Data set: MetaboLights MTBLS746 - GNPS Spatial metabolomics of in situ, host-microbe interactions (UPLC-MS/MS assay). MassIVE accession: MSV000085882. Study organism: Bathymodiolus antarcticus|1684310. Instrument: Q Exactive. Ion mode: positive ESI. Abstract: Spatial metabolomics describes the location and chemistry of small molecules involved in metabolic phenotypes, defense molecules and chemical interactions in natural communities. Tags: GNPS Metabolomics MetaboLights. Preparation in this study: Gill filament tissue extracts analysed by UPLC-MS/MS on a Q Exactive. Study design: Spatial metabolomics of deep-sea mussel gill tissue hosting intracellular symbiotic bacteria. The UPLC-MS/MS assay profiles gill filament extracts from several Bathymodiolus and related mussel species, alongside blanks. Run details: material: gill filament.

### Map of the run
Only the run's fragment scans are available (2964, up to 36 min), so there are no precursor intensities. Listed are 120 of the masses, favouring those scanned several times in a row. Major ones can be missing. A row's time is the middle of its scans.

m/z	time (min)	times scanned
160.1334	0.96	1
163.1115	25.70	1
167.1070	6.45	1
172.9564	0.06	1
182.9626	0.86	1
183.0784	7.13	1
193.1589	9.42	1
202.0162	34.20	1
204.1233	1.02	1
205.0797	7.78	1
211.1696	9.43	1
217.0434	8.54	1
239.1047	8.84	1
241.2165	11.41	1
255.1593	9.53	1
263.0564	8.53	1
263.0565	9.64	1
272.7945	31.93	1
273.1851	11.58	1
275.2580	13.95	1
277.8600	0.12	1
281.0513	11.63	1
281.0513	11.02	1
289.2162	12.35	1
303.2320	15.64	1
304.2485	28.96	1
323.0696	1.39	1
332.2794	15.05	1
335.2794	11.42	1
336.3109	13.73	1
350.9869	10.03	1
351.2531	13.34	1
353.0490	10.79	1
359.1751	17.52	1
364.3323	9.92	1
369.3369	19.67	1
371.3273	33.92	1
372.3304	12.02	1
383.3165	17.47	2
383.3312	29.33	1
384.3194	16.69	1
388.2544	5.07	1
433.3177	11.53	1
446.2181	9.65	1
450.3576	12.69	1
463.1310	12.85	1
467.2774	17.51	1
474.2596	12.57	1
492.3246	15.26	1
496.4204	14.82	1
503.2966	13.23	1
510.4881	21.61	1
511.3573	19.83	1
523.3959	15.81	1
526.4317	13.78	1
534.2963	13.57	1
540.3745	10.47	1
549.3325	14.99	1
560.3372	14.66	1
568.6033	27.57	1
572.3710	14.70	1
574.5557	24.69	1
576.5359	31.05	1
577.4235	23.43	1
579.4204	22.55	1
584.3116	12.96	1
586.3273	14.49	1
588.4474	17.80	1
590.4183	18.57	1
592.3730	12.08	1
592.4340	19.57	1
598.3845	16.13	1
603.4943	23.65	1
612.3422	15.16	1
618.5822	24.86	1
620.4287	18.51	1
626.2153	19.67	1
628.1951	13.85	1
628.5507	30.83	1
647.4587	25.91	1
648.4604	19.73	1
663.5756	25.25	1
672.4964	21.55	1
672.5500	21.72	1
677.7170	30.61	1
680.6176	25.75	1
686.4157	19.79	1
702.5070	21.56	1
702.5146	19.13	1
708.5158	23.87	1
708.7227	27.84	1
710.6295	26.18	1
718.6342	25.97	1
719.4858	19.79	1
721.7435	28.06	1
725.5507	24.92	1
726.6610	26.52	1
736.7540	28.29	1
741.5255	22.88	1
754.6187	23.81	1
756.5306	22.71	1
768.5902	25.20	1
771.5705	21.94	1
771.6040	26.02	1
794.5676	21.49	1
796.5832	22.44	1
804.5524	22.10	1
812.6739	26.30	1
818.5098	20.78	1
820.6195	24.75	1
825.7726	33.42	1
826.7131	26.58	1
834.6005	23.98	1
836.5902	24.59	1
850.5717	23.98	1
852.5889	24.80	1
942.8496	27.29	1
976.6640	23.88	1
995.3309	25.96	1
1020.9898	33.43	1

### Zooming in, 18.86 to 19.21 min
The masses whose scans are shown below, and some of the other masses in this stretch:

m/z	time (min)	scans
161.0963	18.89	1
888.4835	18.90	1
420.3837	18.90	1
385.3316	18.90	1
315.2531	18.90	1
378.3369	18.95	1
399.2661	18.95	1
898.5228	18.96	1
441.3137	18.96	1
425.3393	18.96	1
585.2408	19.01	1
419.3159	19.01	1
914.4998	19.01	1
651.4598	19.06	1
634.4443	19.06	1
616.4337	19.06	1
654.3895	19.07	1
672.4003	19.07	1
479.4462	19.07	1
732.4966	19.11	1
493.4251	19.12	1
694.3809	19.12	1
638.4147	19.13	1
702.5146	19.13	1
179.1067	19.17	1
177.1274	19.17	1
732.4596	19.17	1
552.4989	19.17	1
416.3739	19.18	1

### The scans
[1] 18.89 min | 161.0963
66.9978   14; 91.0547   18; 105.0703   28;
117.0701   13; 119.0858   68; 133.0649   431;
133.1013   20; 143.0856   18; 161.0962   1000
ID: The ion is C11H13O+. Estimated probability 1.00.

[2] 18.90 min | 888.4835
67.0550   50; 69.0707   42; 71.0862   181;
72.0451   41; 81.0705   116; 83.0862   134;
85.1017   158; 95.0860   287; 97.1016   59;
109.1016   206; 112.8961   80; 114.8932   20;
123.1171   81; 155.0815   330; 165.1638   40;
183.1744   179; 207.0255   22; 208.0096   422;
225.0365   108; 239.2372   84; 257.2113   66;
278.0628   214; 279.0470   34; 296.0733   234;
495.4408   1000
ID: Small ions: 109.1016 C8H13+, 95.0860 C7H11+, 85.1017 C6H13+, 83.0862 C6H11+, 71.0862 C5H11+.

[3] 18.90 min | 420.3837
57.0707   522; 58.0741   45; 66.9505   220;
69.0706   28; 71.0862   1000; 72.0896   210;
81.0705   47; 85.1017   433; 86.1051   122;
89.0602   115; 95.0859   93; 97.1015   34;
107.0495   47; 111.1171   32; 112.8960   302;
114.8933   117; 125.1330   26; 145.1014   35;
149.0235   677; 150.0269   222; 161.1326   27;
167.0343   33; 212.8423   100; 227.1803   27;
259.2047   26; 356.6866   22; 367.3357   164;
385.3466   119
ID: The ion is C27H50NO2+.

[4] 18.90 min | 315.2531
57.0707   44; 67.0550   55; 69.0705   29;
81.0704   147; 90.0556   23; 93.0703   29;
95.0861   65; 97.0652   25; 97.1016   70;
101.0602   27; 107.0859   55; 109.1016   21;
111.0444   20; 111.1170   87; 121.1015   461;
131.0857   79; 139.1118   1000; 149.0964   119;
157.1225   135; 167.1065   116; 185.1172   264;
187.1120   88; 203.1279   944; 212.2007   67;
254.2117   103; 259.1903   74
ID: Assigned ions: 203.1279 C10H19O4+, 139.1118 C9H15O+, 121.1015 C9H13+. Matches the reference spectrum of Dibutyl sebacate. Formula C18H34O4, ion [M+H]+, structure C(CCCCCCCC(=O)OCCCC)C(=O)OCCCC. Class: Fatty Acyls.

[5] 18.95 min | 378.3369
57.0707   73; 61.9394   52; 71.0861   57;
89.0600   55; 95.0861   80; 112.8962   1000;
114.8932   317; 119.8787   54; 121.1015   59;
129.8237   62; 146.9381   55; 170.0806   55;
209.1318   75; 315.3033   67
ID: Small ions: 121.1015 C9H13+, 95.0861 C7H11+, 89.0600 C4H9O2+, 71.0861 C5H11+.

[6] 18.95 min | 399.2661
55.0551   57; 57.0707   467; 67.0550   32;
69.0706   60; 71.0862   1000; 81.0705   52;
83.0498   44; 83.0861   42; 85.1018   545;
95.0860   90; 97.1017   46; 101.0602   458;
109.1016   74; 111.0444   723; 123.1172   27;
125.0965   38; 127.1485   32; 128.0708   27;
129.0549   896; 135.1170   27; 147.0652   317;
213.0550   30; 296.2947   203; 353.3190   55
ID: Small ions: 129.0549 C6H9O3+, 111.0444 C6H7O2+, 101.0602 C5H9O2+, 85.1018 C6H13+, 71.0862 C5H11+. Candidate ion formulas, none certain: C22H40O4P+, score 0.85. Top candidate: [M+H]+ of C22H39O4P.

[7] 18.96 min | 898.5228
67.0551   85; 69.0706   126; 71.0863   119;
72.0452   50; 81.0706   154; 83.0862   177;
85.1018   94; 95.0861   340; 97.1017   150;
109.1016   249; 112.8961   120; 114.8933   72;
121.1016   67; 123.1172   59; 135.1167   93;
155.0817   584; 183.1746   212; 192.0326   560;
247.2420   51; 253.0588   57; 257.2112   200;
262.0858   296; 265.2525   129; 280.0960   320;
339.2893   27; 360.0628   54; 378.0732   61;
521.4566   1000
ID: Small ions: 155.0817 C7H11N2O2+, 109.1016 C8H13+, 95.0861 C7H11+, 83.0862 C6H11+, 81.0706 C6H9+.

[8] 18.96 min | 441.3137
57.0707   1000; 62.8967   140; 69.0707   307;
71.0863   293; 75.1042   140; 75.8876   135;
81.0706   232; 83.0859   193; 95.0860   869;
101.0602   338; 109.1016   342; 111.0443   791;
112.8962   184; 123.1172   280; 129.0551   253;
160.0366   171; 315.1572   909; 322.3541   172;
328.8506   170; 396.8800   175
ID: Tentative composition C27H46KO2+. Another ion of the same compound would help confirm this. Estimated probability 0.59.

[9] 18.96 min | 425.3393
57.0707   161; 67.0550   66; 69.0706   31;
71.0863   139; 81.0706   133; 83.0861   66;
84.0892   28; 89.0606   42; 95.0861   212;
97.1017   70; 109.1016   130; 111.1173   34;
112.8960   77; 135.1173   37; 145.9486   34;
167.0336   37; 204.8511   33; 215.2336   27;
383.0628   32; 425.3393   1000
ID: The ion is C27H46NaO2+. Another ion of the same compound would help confirm this. Estimated probability 0.95.

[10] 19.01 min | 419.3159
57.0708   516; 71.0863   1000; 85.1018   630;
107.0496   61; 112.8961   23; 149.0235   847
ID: Best formula C26H42O4 as [M+H]+; not identified further.

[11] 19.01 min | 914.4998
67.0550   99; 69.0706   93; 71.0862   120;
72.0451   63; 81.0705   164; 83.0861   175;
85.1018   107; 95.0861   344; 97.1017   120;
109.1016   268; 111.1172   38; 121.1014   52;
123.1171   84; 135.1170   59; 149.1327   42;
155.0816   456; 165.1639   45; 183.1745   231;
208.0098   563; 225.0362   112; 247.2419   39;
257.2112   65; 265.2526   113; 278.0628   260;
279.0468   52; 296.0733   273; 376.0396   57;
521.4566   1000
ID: Small ions: 109.1016 C8H13+, 95.0861 C7H11+, 83.0861 C6H11+, 81.0705 C6H9+, 71.0862 C5H11+.

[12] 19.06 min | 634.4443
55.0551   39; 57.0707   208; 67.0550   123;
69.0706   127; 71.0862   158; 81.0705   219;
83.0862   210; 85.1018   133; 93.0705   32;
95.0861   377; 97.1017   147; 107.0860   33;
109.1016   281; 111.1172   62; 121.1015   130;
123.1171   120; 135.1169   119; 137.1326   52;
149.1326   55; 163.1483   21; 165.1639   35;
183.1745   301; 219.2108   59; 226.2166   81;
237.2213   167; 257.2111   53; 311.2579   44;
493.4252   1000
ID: Lipid: PE 28:1 (C33H64NO8P, [M+H]+). Only the total of carbons and double bonds is known.

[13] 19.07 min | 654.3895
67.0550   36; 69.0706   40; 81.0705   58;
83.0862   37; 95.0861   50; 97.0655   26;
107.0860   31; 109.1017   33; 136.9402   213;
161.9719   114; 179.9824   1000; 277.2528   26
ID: A weak lead: PE O-28:3, C33H62NO7P, [M+K]+. Another ion of the same compound would help confirm this. Estimated probability 0.57.

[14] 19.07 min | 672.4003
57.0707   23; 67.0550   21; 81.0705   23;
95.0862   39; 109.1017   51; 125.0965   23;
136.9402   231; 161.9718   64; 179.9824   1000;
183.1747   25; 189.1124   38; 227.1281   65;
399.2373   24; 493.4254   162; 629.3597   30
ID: Appears at about the same time as scan 12, and together they fit one molecule, C33H64NO8P, as [M+H]+ there and [M+K]+ here. Likely the lipid PE 28:1 (C33H64NO8P, [M+K]+). Another ion of the same compound would help confirm this. Estimated probability 0.86.

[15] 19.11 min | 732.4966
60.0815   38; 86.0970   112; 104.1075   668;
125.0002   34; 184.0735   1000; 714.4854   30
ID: ether phosphatidylcholine; PC O-34:8; C42H70NO7P; [M+H]+.

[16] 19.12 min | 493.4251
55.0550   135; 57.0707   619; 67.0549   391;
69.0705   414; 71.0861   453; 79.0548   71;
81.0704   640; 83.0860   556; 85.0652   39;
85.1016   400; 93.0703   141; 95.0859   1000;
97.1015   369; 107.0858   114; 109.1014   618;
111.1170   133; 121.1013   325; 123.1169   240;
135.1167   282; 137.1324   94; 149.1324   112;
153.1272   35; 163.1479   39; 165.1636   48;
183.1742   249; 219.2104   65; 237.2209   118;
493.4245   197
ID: The ion is C31H57O4+. Estimated probability 1.00. Likely class: Glycerolipids.

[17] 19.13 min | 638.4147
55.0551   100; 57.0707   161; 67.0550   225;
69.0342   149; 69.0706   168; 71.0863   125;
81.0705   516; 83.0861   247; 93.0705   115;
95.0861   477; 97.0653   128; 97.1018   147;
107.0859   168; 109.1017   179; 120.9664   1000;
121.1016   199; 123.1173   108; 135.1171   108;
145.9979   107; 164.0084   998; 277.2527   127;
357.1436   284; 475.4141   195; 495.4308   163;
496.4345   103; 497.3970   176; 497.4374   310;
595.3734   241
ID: Elutes with scan 13, and the two masses fit one molecule, C33H62NO7P, as [M+K]+ there and [M+Na]+ here. Going by this scan only: Mass differences fit C2H8NO4P to 497.3970. Small ions: 121.1016 C9H13+, 95.0861 C7H11+, 83.0861 C6H11+, 81.0705 C6H9+, 67.0550 C5H7+.

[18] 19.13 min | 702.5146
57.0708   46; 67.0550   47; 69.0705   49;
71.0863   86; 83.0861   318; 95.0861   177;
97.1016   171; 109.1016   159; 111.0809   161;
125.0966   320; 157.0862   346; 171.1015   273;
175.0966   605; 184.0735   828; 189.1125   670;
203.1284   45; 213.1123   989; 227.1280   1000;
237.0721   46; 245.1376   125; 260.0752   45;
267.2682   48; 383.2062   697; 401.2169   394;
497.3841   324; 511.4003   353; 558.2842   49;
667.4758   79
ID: Small ions: 157.0862 C8H13O3+, 125.0966 C8H13O+, 97.1016 C7H13+, 95.0861 C7H11+, 83.0861 C6H11+.

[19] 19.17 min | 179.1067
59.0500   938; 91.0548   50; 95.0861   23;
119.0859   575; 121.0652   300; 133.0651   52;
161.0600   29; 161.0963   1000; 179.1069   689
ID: Assigned product ions: 161.0963 C11H13O+, 119.0859 C9H11+, 59.0500 C3H7O+. C11H15O2+; most likely C11H14O2 as [M+H]+. No structure assigned. Estimated probability 0.96.
Ranked candidates for C11H14O2 [M+H]+:
- 1-[4-(2-hydroxypropan-2-yl)phenyl]ethanone, CC(=O)c1ccc(C(C)(C)O)cc1: 31%
- 1-[3-(2-hydroxypropan-2-yl)phenyl]ethanone, CC(=O)c1cccc(C(C)(C)O)c1: 8%
- not listed: 61%

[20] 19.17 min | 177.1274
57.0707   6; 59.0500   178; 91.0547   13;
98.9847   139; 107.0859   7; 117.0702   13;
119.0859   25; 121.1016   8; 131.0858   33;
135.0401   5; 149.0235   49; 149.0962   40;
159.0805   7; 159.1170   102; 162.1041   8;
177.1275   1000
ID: The ion is C12H17O+. Estimated probability 0.98.

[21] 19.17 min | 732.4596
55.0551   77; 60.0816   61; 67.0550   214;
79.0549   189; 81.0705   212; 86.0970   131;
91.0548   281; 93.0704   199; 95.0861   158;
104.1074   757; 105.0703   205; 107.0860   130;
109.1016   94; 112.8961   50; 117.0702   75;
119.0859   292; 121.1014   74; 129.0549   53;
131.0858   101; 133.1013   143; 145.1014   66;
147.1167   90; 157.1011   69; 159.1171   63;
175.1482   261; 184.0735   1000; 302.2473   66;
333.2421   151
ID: Tentative composition C41H67NO8P+. Estimated probability 0.56. Likely class: Glycerophospholipids.

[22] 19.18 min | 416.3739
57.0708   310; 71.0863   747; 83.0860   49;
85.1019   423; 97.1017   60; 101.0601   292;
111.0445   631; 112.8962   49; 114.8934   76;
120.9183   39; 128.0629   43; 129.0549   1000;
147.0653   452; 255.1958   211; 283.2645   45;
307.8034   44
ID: The ion is C24H50NO4+. Estimated probability 1.00.

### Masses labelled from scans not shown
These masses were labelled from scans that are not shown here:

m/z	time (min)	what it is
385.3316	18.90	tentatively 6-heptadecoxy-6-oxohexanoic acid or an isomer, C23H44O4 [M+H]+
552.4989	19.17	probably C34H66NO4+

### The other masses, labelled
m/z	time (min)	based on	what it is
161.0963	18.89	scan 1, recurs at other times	C11H13O+ (perhaps background, or a peak's tail)
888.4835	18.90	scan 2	no label
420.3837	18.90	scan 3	probably C27H50NO2+
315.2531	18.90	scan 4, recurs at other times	putatively Dibutyl sebacate, C18H34O4 [M+H]+, usually a lab contaminant (perhaps background, or a peak's tail)
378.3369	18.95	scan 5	no label
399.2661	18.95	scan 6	no label
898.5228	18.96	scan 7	no label
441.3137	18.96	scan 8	tentatively C27H46KO2+
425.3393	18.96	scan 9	probably C27H46NaO2+
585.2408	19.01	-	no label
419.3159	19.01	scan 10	probably C26H42O4 [M+H]+
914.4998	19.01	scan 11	no label
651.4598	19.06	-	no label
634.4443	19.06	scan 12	PE 28:1, C33H64NO8P [M+H]+
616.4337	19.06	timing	probably [M+H]+ of the molecule that gives 654.3895 (tentatively PE O-28:3)
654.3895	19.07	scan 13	tentatively PE O-28:3, C33H62NO7P [M+K]+
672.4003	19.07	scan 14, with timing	probably [M+K]+ of the molecule that gives 634.4443 (PE 28:1)
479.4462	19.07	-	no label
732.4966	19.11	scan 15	PC O-34:8, C42H70NO7P [M+H]+
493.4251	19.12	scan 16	C31H57O4+
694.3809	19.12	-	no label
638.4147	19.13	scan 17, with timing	probably [M+Na]+ of the molecule that gives 654.3895 (tentatively PE O-28:3)
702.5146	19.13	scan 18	no label
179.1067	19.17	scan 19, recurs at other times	probably C11H14O2 [M+H]+ (perhaps background, or a peak's tail)
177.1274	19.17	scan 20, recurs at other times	C12H17O+ (perhaps background, or a peak's tail)
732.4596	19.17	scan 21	tentatively C41H67NO8P+
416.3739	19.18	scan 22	C24H50NO4+

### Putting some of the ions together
- At 19.06 min, 2 masses probably come from one molecule, PE 28:1 (C33H64NO8P): 634.4443 [M+H]+ and 672.4003 [M+K]+.
- At 19.07 min, 3 masses probably come from one molecule, tentatively PE O-28:3 (C33H62NO7P): 654.3895 [M+K]+, 616.4337 [M+H]+ and 638.4147 [M+Na]+.